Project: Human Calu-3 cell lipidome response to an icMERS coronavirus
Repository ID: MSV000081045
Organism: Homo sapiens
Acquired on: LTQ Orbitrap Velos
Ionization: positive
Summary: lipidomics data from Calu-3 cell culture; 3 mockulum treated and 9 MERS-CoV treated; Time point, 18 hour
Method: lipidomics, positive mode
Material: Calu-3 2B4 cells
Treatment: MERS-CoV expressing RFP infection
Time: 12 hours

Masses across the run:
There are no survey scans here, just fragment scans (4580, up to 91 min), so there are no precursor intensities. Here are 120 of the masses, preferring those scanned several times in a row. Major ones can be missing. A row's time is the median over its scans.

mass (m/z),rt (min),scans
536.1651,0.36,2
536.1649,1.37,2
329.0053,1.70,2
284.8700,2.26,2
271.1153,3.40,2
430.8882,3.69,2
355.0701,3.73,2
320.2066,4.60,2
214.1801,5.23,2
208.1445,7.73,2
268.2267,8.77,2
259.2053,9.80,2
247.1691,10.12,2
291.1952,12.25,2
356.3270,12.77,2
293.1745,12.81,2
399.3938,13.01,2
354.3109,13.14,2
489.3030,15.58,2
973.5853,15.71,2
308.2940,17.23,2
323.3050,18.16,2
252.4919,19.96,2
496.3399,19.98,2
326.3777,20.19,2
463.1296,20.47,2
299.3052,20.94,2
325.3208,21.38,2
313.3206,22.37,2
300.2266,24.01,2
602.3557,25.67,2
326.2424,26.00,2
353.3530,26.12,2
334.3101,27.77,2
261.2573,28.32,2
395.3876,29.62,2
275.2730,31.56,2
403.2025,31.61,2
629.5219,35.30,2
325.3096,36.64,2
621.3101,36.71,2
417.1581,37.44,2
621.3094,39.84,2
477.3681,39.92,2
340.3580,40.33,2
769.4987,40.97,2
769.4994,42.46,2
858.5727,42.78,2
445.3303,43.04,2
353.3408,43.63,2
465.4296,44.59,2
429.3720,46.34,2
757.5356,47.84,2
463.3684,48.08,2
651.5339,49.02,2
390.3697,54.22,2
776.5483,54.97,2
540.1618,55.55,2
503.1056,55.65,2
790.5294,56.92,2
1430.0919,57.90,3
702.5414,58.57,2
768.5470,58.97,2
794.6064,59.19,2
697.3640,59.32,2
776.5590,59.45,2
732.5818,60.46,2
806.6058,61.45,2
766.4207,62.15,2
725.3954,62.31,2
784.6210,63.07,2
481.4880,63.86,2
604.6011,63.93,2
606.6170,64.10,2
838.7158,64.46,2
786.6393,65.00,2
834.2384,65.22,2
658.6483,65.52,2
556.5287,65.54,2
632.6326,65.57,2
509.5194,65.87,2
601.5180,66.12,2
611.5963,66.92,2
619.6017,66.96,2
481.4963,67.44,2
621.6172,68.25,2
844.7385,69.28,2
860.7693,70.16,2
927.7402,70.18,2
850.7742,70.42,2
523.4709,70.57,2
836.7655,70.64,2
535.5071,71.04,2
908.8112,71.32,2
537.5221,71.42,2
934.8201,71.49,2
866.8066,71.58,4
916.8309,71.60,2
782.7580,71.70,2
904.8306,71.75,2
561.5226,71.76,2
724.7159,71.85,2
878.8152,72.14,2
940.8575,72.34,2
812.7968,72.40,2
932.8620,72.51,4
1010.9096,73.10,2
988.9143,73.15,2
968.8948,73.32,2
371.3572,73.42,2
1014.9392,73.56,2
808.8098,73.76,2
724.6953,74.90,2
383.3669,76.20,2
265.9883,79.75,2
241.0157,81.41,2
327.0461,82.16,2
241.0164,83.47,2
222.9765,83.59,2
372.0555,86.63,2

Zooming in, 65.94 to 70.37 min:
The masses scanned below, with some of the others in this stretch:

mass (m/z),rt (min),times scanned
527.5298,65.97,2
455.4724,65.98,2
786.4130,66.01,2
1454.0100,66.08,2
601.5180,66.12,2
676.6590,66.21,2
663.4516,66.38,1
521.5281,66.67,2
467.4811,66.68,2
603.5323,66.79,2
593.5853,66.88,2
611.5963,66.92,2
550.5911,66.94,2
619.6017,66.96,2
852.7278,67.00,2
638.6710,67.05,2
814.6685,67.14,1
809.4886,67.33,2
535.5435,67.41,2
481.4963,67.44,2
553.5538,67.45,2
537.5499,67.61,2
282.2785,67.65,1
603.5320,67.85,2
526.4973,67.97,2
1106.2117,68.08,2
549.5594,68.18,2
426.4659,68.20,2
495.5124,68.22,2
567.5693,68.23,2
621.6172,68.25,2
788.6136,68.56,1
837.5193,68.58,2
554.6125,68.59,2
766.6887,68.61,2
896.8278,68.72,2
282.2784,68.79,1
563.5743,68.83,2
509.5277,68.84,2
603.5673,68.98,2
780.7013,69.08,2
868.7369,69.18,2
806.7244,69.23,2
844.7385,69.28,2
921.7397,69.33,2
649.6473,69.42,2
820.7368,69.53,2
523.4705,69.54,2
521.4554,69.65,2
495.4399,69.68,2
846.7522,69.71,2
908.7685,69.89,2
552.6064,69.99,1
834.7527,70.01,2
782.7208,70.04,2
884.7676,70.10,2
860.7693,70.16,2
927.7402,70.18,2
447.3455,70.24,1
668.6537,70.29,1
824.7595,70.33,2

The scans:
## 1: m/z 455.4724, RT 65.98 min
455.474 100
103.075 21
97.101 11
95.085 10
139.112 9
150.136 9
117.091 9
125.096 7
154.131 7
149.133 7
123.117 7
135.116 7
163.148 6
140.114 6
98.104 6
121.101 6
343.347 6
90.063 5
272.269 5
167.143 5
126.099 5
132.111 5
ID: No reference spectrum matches. No confident formula. Fragments with one fitting formula: 167.143 C11H19O+, 163.148 C12H19+, 149.133 C11H17+, 139.112 C9H15O+, 123.117 C9H15+, 121.101 C9H13+, 117.091 C6H13O2+, 103.075 C5H11O2+, 97.101 C7H13+, 95.085 C7H11+.

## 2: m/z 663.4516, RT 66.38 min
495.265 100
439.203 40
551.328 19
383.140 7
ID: C42H63O4P, seen as [M+H]+. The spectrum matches Tris(2,4-di-tert-butylphenyl)phosphate, CC(C)(C)c1ccc(OP(=O)(Oc2ccc(C(C)(C)C)cc2C(C)(C)C)Oc2ccc(C(C)(C)C)cc2C(C)(C)C)c(C(C)(C)C)c1 (MSI level 2). Compound class: Organic acids and derivatives / Organic phosphoric acids and derivatives.
Peak formulas, by exact mass: m/z 383.140 C22H24O4P+; m/z 439.203 C26H32O4P+; m/z 495.265 C30H40O4P+ (loss of C12H24); m/z 551.328 C34H48O4P+ (loss of C8H16)

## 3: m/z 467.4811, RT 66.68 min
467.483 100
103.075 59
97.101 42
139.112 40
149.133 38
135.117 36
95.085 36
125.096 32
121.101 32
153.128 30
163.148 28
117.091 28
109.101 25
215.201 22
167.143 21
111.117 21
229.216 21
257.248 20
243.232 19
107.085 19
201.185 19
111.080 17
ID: Tentative composition C31H63O2+.
Peak formulas, by exact mass: m/z 95.085 C7H11+; m/z 97.101 C7H13+; m/z 103.075 C5H11O2+; m/z 107.085 C8H11+; m/z 109.101 C8H13+; m/z 111.080 C7H11O+; m/z 111.117 C8H15+; m/z 117.091 C6H13O2+; m/z 121.101 C9H13+; m/z 125.096 C8H13O+; m/z 135.117 C10H15+; m/z 139.112 C9H15O+; m/z 149.133 C11H17+; m/z 153.128 C10H17O+; m/z 163.148 C12H19+; m/z 167.143 C11H19O+; m/z 201.185 C12H25O2+; m/z 215.201 C13H27O2+; m/z 229.216 C14H29O2+; m/z 243.232 C15H31O2+; m/z 257.248 C16H33O2+; m/z 467.483 C31H63O2+ (precursor)

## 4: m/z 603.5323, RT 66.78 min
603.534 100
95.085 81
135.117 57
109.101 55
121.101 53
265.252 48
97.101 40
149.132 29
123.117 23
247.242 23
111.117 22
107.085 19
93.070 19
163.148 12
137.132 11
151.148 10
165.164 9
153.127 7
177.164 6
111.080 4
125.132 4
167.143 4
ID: C39H71O4+; most likely C39H72O5 as [M+H-H2O]+. No structure assigned. Class: Glycerolipids.
Peak formulas, by exact mass: m/z 93.070 C7H9+; m/z 95.085 C7H11+; m/z 97.101 C7H13+; m/z 107.085 C8H11+; m/z 109.101 C8H13+; m/z 111.080 C7H11O+; m/z 111.117 C8H15+; m/z 121.101 C9H13+; m/z 123.117 C9H15+; m/z 125.132 C9H17+; m/z 135.117 C10H15+; m/z 137.132 C10H17+; m/z 149.132 C11H17+; m/z 151.148 C11H19+; m/z 153.127 C10H17O+; m/z 163.148 C12H19+; m/z 165.164 C12H21+; m/z 167.143 C11H19O+; m/z 177.164 C13H21+; m/z 247.242 C18H31+; m/z 265.252 C18H33O+; m/z 603.534 C39H71O4+ (precursor)

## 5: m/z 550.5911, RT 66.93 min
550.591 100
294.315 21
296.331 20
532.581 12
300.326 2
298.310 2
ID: Composition C37H76NO+; not identified further.
Peak formulas, by exact mass: m/z 294.315 C20H40N+; m/z 296.331 C20H42N+; m/z 298.310 C19H40NO+; m/z 300.326 C19H42NO+; m/z 532.581 C37H74N+ (loss of H2O); m/z 550.591 C37H76NO+ (precursor)

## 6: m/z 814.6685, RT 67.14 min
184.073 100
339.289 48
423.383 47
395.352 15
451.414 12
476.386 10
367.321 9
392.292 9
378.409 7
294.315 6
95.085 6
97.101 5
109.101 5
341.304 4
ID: Composition C47H93NO7P+; not identified further. Class: Glycerophospholipids.
Peak formulas, by exact mass: m/z 95.085 C7H11+; m/z 97.101 C7H13+; m/z 109.101 C8H13+; m/z 184.073 C5H15NO4P+; m/z 294.315 C20H40N+; m/z 339.289 C21H39O3+; m/z 341.304 C21H41O3+; m/z 367.321 C23H43O3+; m/z 378.409 C26H52N+; m/z 392.292 C20H43NO4P+; m/z 395.352 C25H47O3+; m/z 423.383 C27H51O3+; m/z 451.414 C29H55O3+; m/z 476.386 C26H55NO4P+

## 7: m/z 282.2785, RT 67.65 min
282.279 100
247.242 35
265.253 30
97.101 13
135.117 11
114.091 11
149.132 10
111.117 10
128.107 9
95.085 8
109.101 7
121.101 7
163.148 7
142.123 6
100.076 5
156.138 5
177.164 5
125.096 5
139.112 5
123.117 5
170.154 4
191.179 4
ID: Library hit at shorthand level: FA 18:1 amide | C18H35NO | [M+H]+. Belongs to fatty acid amide.
Peak formulas, by exact mass: m/z 95.085 C7H11+ (loss of C11H25NO); m/z 97.101 C7H13+ (loss of C11H23NO); m/z 100.076 C5H10NO+ (loss of C13H26); m/z 109.101 C8H13+ (loss of C10H23NO); m/z 111.117 C8H15+ (loss of C10H21NO); m/z 114.091 C6H12NO+ (loss of C12H24); m/z 121.101 C9H13+; m/z 123.117 C9H15+ (loss of C9H21NO); m/z 125.096 C8H13O+ (loss of C10H23N); m/z 128.107 C7H14NO+ (loss of C11H22); m/z 135.117 C10H15+; m/z 139.112 C9H15O+ (loss of C9H21N); m/z 142.123 C8H16NO+ (loss of C10H20); m/z 149.132 C11H17+; m/z 156.138 C9H18NO+ (loss of C9H18); m/z 170.154 C10H20NO+ (loss of C8H16); m/z 247.242 C18H31+ (loss of H2O + NH3); m/z 265.253 C18H33O+ (loss of NH3); m/z 282.279 C18H36NO+ (precursor)

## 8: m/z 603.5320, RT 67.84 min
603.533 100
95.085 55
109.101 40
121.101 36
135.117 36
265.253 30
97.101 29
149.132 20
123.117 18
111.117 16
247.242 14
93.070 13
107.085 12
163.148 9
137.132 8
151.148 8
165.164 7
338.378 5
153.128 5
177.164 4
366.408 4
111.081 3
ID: C39H71O4+; most likely C39H72O5 as [M+H-H2O]+. No structure assigned. Class: Glycerolipids.
Peak formulas, by exact mass: m/z 93.070 C7H9+; m/z 95.085 C7H11+; m/z 97.101 C7H13+; m/z 107.085 C8H11+; m/z 109.101 C8H13+; m/z 111.081 C7H11O+; m/z 111.117 C8H15+; m/z 121.101 C9H13+; m/z 123.117 C9H15+; m/z 135.117 C10H15+; m/z 137.132 C10H17+; m/z 149.132 C11H17+; m/z 151.148 C11H19+; m/z 153.128 C10H17O+; m/z 163.148 C12H19+; m/z 165.164 C12H21+; m/z 177.164 C13H21+; m/z 247.242 C18H31+; m/z 265.253 C18H33O+; m/z 603.533 C39H71O4+ (precursor)

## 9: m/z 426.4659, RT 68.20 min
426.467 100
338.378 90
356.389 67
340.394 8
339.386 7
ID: Composition C28H60NO+; not identified further. Class: Organonitrogen compounds.
Peak formulas, by exact mass: m/z 338.378 C23H48N+ (loss of C5H12O); m/z 340.394 C23H50N+ (loss of C5H10O); m/z 356.389 C23H50NO+ (loss of C5H10); m/z 426.467 C28H60NO+ (precursor)

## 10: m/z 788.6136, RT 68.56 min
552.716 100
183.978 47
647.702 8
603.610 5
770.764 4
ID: Tentative composition C44H87NO8P+. Much of the strong signal is not assigned to this ion.

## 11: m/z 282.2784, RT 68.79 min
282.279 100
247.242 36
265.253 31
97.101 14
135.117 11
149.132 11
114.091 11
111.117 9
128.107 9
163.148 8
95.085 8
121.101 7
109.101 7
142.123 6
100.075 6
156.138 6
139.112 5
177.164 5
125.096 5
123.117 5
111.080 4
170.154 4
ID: FA 18:1 amide, C18H35NO, [M+H]+ (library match).
Peak formulas, by exact mass: m/z 95.085 C7H11+ (loss of C11H25NO); m/z 97.101 C7H13+ (loss of C11H23NO); m/z 100.075 C5H10NO+ (loss of C13H26); m/z 109.101 C8H13+ (loss of C10H23NO); m/z 111.080 C7H11O+ (loss of C11H25N); m/z 111.117 C8H15+ (loss of C10H21NO); m/z 114.091 C6H12NO+ (loss of C12H24); m/z 121.101 C9H13+; m/z 123.117 C9H15+ (loss of C9H21NO); m/z 125.096 C8H13O+ (loss of C10H23N); m/z 128.107 C7H14NO+ (loss of C11H22); m/z 135.117 C10H15+; m/z 139.112 C9H15O+ (loss of C9H21N); m/z 142.123 C8H16NO+ (loss of C10H20); m/z 149.132 C11H17+; m/z 156.138 C9H18NO+ (loss of C9H18); m/z 170.154 C10H20NO+ (loss of C8H16); m/z 247.242 C18H31+ (loss of H2O + NH3); m/z 265.253 C18H33O+ (loss of NH3); m/z 282.279 C18H36NO+ (precursor)

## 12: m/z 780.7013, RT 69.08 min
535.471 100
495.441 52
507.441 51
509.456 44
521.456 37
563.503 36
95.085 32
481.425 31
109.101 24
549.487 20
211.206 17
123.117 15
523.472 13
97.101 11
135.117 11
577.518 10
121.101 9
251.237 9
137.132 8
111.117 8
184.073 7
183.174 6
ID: C48H94NO6+; most likely C48H90O6 as [M+NH4]+. No structure assigned. Class: Glycerolipids.
Peak formulas, by exact mass: m/z 95.085 C7H11+; m/z 97.101 C7H13+; m/z 109.101 C8H13+; m/z 111.117 C8H15+; m/z 121.101 C9H13+; m/z 123.117 C9H15+; m/z 135.117 C10H15+; m/z 137.132 C10H17+; m/z 183.174 C12H23O+; m/z 211.206 C14H27O+; m/z 251.237 C17H31O+; m/z 481.425 C30H57O4+; m/z 495.441 C31H59O4+; m/z 507.441 C32H59O4+; m/z 509.456 C32H61O4+; m/z 521.456 C33H61O4+; m/z 523.472 C33H63O4+; m/z 535.471 C34H63O4+; m/z 549.487 C35H65O4+; m/z 563.503 C36H67O4+; m/z 577.518 C37H69O4+

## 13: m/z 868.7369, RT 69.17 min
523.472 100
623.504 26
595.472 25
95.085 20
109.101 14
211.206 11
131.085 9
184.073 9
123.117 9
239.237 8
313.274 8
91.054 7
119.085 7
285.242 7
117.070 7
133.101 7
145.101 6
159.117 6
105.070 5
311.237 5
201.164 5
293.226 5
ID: Level 3: TG 52:6 | C55H94O6 | [M+NH4]+.
Peak formulas, by exact mass: m/z 91.054 C7H7+; m/z 95.085 C7H11+; m/z 105.070 C8H9+; m/z 109.101 C8H13+; m/z 117.070 C9H9+; m/z 119.085 C9H11+; m/z 123.117 C9H15+; m/z 131.085 C10H11+; m/z 133.101 C10H13+; m/z 145.101 C11H13+; m/z 159.117 C12H15+; m/z 201.164 C15H21+; m/z 211.206 C14H27O+; m/z 239.237 C16H31O+; m/z 285.242 C17H33O3+; m/z 293.226 C22H29+; m/z 311.237 C22H31O+; m/z 313.274 C19H37O3+; m/z 523.472 C33H63O4+; m/z 595.472 C39H63O4+; m/z 623.504 C41H67O4+

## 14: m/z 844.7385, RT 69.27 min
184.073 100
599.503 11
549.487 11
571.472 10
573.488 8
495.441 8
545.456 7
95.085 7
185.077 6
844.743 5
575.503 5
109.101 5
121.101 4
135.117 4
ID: C53H94O6, seen as [M+NH4]+: TG 50:4. Only the total of carbons and double bonds is known. (triacylglycerol).
Peak formulas, by exact mass: m/z 95.085 C7H11+; m/z 109.101 C8H13+; m/z 121.101 C9H13+; m/z 135.117 C10H15+; m/z 545.456 C35H61O4+; m/z 549.487 C35H65O4+; m/z 571.472 C37H63O4+; m/z 573.488 C37H65O4+; m/z 575.503 C37H67O4+; m/z 599.503 C39H67O4+; m/z 844.743 C53H98NO6+ (precursor)

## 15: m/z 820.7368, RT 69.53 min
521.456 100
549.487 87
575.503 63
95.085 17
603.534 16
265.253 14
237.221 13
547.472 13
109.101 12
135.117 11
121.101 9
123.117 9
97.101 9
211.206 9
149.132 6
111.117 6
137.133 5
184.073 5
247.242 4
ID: Level 3: TG 48:2 | C51H94O6 | [M+NH4]+. Only the total of carbons and double bonds is known.
Peak formulas, by exact mass: m/z 95.085 C7H11+; m/z 97.101 C7H13+; m/z 109.101 C8H13+; m/z 111.117 C8H15+; m/z 121.101 C9H13+; m/z 123.117 C9H15+; m/z 135.117 C10H15+; m/z 137.133 C10H17+; m/z 149.132 C11H17+; m/z 211.206 C14H27O+; m/z 237.221 C16H29O+; m/z 247.242 C18H31+; m/z 265.253 C18H33O+; m/z 521.456 C33H61O4+; m/z 547.472 C35H63O4+; m/z 549.487 C35H65O4+; m/z 575.503 C37H67O4+; m/z 603.534 C39H71O4+

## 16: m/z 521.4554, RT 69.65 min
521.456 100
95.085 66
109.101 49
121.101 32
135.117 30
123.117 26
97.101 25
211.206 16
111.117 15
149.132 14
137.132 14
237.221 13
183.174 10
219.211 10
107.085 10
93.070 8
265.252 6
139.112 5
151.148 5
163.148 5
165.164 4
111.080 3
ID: Composition C33H61O4+; not identified further.
Peak formulas, by exact mass: m/z 93.070 C7H9+; m/z 95.085 C7H11+; m/z 97.101 C7H13+; m/z 107.085 C8H11+; m/z 109.101 C8H13+; m/z 111.080 C7H11O+; m/z 111.117 C8H15+; m/z 121.101 C9H13+; m/z 123.117 C9H15+; m/z 135.117 C10H15+; m/z 137.132 C10H17+; m/z 139.112 C9H15O+; m/z 149.132 C11H17+; m/z 151.148 C11H19+; m/z 163.148 C12H19+; m/z 165.164 C12H21+; m/z 183.174 C12H23O+; m/z 211.206 C14H27O+; m/z 219.211 C16H27+; m/z 237.221 C16H29O+; m/z 265.252 C18H33O+; m/z 521.456 C33H61O4+ (precursor)

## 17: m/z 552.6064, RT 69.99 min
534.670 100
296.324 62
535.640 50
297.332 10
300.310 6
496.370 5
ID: Reads as inorganic or metal-containing ion.

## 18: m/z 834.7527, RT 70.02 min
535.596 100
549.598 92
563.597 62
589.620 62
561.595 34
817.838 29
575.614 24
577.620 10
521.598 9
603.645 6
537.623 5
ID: Tentative composition C52H100NO6+. A better scan would help confirm this.

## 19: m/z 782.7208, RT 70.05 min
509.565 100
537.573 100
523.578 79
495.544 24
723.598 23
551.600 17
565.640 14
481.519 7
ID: Tentative composition C48H96NO6+. A better scan would help confirm this.

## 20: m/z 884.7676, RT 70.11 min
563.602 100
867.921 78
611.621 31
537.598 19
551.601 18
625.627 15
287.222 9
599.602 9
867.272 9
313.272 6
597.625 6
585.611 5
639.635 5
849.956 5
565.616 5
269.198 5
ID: Composition C56H102NO6+; not identified further. Class: Glycerolipids.
Peak formulas, by exact mass: m/z 287.222 C16H31O4+; m/z 537.598 C37H77O+; m/z 625.627 C44H81O+

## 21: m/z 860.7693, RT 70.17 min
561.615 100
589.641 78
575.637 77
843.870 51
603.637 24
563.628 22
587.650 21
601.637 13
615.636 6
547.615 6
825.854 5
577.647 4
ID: Composition C54H102NO6+; not identified further. A better scan would help confirm this.

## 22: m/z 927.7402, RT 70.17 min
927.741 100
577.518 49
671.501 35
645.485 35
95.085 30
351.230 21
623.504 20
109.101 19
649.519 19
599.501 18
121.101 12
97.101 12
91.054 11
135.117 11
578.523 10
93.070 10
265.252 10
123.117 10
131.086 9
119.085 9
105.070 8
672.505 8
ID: Tentative composition C59H100NaO6+.
Peak formulas, by exact mass: m/z 91.054 C7H7+; m/z 93.070 C7H9+; m/z 95.085 C7H11+; m/z 97.101 C7H13+; m/z 105.070 C8H9+; m/z 109.101 C8H13+; m/z 119.085 C9H11+; m/z 121.101 C9H13+; m/z 123.117 C9H15+; m/z 131.086 C10H11+; m/z 135.117 C10H15+; m/z 265.252 C18H33O+; m/z 351.230 C22H32NaO2+; m/z 623.504 C41H67O4+; m/z 671.501 C43H68NaO4+; m/z 927.741 C59H100NaO6+ (precursor)

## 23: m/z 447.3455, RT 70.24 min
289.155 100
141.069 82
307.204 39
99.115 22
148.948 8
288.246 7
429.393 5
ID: Tentative composition C28H47O4+. A better scan would help confirm this. Much of the strong signal is not assigned to this ion.

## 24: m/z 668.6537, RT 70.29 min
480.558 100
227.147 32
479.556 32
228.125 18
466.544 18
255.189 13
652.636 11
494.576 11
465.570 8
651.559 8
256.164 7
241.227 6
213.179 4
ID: Tentative composition C42H86NO4+. Much of the strong signal is not assigned to this ion.

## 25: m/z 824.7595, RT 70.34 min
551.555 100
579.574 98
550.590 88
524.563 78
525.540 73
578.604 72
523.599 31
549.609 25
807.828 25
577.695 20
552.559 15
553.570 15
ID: Tentative composition C51H100NO6+. The selected precursor is its M+2 isotope peak.

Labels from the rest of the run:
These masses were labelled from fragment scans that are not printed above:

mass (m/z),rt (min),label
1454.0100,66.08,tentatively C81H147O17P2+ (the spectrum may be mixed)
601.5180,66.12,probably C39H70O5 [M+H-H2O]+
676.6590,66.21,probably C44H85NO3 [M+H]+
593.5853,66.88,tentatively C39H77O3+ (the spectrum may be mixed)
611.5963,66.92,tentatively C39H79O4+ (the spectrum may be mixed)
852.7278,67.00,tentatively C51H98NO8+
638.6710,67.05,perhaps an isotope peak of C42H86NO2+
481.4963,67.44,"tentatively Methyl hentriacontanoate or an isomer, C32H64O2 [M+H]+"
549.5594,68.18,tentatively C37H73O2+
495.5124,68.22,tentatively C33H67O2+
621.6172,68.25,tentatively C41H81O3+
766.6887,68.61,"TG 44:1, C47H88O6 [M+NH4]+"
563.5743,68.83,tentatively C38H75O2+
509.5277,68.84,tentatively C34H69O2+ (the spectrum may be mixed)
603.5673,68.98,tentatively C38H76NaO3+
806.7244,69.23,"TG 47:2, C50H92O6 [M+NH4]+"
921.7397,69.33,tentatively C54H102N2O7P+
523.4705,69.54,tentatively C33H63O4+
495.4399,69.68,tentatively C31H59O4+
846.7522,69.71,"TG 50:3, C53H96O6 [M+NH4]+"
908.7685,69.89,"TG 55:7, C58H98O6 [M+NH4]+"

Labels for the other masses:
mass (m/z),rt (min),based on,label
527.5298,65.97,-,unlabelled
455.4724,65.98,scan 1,unlabelled
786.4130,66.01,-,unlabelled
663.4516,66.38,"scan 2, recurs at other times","putatively Tris(2,4-di-tert-butylphenyl)phosphate, C42H63O4P [M+H]+, usually a lab contaminant (perhaps background, or a peak's tail)"
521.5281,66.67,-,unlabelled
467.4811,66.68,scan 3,tentatively C31H63O2+
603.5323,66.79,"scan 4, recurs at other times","probably C39H72O5 [M+H-H2O]+ (perhaps background, or a peak's tail)"
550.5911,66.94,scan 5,C37H76NO+
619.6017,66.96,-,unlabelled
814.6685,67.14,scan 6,C47H93NO7P+
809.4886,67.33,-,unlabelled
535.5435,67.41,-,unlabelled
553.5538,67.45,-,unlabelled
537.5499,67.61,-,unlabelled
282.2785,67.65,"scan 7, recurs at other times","putatively FA 18:1 amide, C18H35NO [M+H]+, usually a lab contaminant (perhaps background, or a peak's tail)"
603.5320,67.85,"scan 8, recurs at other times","probably C39H72O5 [M+H-H2O]+ (perhaps background, or a peak's tail)"
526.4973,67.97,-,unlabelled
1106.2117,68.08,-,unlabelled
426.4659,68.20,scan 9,C28H60NO+
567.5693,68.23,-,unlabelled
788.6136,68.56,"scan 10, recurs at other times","tentatively C44H87NO8P+ (the spectrum may be mixed) (perhaps background, or a peak's tail)"
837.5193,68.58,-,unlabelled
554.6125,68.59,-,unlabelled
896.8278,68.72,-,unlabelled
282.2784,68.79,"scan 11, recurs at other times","putatively FA 18:1 amide, C18H35NO [M+H]+, usually a lab contaminant (perhaps background, or a peak's tail)"
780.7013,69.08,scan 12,probably C48H90O6 [M+NH4]+
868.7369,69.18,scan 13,"TG 52:6, C55H94O6 [M+NH4]+"
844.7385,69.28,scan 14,"putatively TG 50:4, C53H94O6 [M+NH4]+"
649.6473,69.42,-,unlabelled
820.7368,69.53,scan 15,"TG 48:2, C51H94O6 [M+NH4]+"
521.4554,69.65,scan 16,C33H61O4+
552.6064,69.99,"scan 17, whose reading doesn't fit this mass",unlabelled
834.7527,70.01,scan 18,tentatively C52H100NO6+
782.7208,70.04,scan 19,tentatively C48H96NO6+
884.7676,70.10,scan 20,C56H102NO6+
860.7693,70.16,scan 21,probably C54H102NO6+
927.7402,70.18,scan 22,tentatively C59H100NaO6+
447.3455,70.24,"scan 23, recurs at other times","tentatively C28H47O4+ (the spectrum may be mixed) (perhaps background, or a peak's tail)"
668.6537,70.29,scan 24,tentatively C42H86NO4+ (the spectrum may be mixed)
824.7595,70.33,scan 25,perhaps an isotope peak of C51H100NO6+